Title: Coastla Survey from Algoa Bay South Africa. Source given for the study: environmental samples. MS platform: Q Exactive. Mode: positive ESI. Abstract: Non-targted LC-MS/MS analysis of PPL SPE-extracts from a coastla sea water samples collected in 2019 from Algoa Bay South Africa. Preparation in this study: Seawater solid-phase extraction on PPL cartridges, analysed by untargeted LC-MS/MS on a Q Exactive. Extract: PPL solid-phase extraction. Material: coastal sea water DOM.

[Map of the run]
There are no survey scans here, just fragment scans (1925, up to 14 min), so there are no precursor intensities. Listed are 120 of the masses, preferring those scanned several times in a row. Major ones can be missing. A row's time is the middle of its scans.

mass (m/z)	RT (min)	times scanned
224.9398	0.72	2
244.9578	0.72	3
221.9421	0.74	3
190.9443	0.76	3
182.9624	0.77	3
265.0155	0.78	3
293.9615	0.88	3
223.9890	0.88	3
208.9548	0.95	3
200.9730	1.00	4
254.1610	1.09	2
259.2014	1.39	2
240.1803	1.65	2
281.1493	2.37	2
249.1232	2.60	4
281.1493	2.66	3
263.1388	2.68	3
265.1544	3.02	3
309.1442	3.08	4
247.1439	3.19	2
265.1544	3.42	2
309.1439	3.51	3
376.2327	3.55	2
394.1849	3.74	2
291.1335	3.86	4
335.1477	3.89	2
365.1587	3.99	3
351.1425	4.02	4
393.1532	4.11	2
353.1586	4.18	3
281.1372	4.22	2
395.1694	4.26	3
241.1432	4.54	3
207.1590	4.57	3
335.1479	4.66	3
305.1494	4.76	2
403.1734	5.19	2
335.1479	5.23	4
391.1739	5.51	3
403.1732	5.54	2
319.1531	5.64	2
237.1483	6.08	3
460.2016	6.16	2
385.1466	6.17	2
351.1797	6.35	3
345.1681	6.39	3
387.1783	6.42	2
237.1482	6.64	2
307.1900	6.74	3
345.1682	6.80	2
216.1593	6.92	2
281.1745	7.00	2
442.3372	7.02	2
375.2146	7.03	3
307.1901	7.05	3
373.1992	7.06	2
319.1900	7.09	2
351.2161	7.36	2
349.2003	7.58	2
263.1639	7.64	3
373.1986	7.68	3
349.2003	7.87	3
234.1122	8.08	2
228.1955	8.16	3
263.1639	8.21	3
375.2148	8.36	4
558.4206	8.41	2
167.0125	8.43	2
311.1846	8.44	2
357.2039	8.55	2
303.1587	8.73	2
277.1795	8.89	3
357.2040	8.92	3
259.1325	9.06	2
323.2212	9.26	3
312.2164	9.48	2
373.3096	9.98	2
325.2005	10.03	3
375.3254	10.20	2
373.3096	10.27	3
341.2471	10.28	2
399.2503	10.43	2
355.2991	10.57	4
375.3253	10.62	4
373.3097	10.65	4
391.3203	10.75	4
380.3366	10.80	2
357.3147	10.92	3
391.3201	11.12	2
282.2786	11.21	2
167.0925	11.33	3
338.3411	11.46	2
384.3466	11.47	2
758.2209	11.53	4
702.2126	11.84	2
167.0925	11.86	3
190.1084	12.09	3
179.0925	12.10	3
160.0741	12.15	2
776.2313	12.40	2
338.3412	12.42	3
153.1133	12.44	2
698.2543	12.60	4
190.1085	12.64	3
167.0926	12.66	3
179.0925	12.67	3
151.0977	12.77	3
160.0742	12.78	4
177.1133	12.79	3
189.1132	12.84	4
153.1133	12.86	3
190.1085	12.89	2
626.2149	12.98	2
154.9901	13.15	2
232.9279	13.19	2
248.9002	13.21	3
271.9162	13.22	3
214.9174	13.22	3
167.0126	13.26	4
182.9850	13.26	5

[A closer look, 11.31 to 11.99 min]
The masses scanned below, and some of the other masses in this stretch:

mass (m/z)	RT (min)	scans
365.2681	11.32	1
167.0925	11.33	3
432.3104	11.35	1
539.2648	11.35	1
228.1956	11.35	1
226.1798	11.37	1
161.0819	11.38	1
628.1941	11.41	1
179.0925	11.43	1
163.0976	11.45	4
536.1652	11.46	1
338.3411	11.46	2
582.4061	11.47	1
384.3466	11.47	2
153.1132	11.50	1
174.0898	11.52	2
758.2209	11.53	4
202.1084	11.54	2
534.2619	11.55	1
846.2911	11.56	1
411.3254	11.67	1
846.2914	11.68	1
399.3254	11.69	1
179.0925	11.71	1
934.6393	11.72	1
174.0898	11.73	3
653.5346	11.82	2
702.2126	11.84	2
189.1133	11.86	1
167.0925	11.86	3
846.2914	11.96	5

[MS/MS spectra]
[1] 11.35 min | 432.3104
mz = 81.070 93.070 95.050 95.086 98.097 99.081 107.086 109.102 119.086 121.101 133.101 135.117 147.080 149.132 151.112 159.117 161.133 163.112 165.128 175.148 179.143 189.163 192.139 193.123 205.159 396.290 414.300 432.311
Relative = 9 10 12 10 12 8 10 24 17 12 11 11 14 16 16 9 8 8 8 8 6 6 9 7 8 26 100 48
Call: Ion formula C26H42NO4+; adduct and structure open.

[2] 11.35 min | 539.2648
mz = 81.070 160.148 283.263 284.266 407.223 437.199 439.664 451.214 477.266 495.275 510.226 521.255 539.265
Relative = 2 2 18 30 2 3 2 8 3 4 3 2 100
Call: Neutral losses: CO2 to 495.275. By mass alone: 81.070 C6H9+.

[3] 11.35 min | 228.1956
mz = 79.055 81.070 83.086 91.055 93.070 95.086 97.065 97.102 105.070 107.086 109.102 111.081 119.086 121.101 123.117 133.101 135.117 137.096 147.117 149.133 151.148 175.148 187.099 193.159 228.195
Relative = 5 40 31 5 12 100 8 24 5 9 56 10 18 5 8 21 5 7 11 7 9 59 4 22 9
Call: Ion formula C13H26NO2+; adduct and structure open. Class: Fatty Acyls.

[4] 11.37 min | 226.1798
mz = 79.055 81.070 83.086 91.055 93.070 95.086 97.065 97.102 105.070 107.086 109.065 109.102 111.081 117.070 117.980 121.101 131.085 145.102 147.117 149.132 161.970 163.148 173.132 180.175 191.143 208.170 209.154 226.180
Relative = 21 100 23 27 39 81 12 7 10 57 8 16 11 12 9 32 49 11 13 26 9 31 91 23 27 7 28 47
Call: Peaks explained: 173.132 C13H17+, 107.086 C8H11+, 95.086 C7H11+, 81.070 C6H9+. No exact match. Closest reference: Brassylic acid, O=C(O)CCCCCCCCCCCC(=O)O ([M+H-H2O]+ 227.1642), shifted by -0.9840 (+HN -O). That gives C13H24NO2+. Reads as O replaced by NH (such as acid to amide). Treat the relationship as a lead only.

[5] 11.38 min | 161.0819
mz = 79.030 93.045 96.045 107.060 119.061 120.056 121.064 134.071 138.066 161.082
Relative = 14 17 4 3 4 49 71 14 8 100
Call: Ion formula C8H9N4+; adduct and structure open.

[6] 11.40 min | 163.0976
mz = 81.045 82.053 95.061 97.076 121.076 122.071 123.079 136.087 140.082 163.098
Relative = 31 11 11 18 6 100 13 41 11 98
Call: Fragments: 136.087 C7H10N3+, 122.071 C6H8N3+, 81.045 C4H5N2+. Ion formula C8H11N4+; adduct and structure open.

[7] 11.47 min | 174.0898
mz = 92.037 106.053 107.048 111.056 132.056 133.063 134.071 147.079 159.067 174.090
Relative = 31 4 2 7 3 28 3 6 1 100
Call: Neutral losses: HCN to 147.079. By mass alone: 134.071 C7H8N3+, 132.056 C7H6N3+.

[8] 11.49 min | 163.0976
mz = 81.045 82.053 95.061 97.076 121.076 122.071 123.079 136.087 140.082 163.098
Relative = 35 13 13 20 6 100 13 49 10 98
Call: Assigned product ions: 136.087 C7H10N3+, 122.071 C6H8N3+, 121.076 C7H9N2+, 97.076 C5H9N2+, 95.061 C5H7N2+, 81.045 C4H5N2+. Ion formula C8H11N4+; adduct and structure open.

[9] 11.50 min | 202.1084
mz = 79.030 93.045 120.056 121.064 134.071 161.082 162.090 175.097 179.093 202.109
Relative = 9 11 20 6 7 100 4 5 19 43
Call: Peaks explained: 161.082 C8H9N4+, 120.056 C6H6N3+, 93.045 C5H5N2+, 79.030 C4H3N2+. Ion formula C10H12N5+; adduct and structure open.

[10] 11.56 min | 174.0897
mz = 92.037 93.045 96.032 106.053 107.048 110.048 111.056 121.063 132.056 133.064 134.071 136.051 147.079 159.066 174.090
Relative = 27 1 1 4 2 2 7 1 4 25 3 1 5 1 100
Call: Neutral losses: HCN to 147.079. By mass alone: 134.071 C7H8N3+, 132.056 C7H6N3+.

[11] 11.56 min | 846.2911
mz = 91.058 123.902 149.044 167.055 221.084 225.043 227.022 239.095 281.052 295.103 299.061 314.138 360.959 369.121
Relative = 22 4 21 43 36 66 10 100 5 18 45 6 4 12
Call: Likely siloxane background ion.

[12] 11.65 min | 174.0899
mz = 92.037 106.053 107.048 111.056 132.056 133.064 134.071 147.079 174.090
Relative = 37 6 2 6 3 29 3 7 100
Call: Neutral losses: HCN to 147.079. By mass alone: 134.071 C7H8N3+, 132.056 C7H6N3+.

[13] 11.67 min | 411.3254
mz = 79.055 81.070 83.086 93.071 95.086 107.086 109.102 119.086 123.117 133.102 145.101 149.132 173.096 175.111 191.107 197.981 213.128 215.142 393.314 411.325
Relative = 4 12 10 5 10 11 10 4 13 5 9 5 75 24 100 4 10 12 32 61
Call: Fragments: 215.142 C15H19O+, 191.107 C12H15O2+, 175.111 C12H15O+, 173.096 C12H13O+, 123.117 C9H15+, 81.070 C6H9+. Ion formula C28H43O2+; adduct and structure open. Class: Steroids and steroid derivatives.
Candidates, with the chance of each: Ergosterol peroxide, CC(C)C(C)C=CC(C)C1CCC2C1(C)CCC1C23C=CC2(CC(O)CCC12C)OO3 as [M+H-H2O]+ (0.26); C=C(CCC(C)C1CCC2C3=C(CCC21C)C1(C)CCC(O)CC1=CC3=O)C(C)C as [M+H]+ (in silico) (0.12); not listed (0.62)

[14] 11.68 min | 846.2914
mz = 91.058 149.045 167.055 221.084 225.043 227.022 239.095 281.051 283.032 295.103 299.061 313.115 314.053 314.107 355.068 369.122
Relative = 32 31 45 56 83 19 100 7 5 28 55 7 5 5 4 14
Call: Likely siloxane background ion.

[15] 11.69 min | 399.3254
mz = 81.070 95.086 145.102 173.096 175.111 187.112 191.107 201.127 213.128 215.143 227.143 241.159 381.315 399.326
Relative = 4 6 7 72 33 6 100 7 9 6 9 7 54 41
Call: Fragments: 381.315 C27H41O+, 191.107 C12H15O2+, 175.111 C12H15O+, 173.096 C12H13O+. Likely formula C27H42O2 ([M+H]+, ion C27H43O2+). Class: Steroids and steroid derivatives.
Candidates for C27H42O2 [M+H]+, with the chance of each: CC(C)CCCC(C)C1CCC2C3=C(CCC21C)C1(C)CCC(O)CC1=CC3=O (0.44); CC1=C(C=CC2=CCCC3(C)C2CCC3C(C)CCCC(C)C)CC(O)CC1=O (0.06); not listed (0.50)

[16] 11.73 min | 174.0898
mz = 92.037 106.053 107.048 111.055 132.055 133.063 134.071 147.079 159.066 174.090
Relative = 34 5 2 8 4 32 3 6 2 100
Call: Neutral losses: HCN to 147.079. By mass alone: 134.071 C7H8N3+, 132.055 C7H6N3+.

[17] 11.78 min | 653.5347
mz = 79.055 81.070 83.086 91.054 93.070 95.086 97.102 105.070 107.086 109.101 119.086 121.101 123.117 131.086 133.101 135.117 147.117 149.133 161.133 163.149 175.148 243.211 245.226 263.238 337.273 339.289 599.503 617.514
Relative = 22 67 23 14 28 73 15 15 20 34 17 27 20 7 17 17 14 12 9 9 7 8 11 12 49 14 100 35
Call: Neutral losses: 2 H2O to 617.514, 3 H2O to 599.503. Assigned product ions: 599.503 C39H67O4+, 337.273 C21H37O3+, 95.086 C7H11+, 81.070 C6H9+. Ion formula probably C39H73O7+.

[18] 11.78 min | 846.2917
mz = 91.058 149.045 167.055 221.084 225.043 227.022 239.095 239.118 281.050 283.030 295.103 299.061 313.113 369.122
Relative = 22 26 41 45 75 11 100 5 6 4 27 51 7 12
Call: Likely siloxane background ion.

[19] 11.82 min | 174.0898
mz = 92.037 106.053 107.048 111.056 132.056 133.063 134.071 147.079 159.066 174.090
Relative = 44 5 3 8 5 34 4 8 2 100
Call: Neutral losses: HCN to 147.079. By mass alone: 134.071 C7H8N3+, 132.056 C7H6N3+.

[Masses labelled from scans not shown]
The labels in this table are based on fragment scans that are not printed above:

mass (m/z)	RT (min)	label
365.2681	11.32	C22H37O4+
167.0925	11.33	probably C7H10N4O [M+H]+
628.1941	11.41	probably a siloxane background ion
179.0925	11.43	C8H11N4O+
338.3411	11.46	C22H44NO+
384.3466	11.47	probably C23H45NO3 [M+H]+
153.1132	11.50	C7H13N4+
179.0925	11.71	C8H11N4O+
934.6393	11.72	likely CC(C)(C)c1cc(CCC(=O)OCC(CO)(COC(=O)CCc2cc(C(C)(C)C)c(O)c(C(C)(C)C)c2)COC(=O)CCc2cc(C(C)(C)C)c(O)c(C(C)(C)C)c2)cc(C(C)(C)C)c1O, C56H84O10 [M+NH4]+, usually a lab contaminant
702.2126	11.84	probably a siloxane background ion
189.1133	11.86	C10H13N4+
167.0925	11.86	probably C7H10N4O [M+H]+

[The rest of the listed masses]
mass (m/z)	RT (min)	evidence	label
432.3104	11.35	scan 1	C26H42NO4+
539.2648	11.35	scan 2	not assigned
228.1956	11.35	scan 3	C13H26NO2+
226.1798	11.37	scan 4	C13H24NO2+
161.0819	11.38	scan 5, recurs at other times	C8H9N4+ (perhaps background, or a peak's tail)
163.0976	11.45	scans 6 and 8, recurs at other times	C8H11N4+ (perhaps background, or a peak's tail)
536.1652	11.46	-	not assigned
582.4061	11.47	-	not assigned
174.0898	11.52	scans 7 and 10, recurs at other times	not assigned (perhaps background, or a peak's tail)
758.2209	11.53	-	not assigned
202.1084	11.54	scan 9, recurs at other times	C10H12N5+ (perhaps background, or a peak's tail)
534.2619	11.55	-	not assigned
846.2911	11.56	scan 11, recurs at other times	probably a siloxane background ion (perhaps background, or a peak's tail)
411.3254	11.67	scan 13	C28H43O2+
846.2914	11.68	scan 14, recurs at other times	probably a siloxane background ion (perhaps background, or a peak's tail)
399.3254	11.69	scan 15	probably C27H42O2 [M+H]+
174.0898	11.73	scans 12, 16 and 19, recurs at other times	not assigned (perhaps background, or a peak's tail)
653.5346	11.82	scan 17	tentatively C39H73O7+
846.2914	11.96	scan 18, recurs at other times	probably a siloxane background ion (perhaps background, or a peak's tail)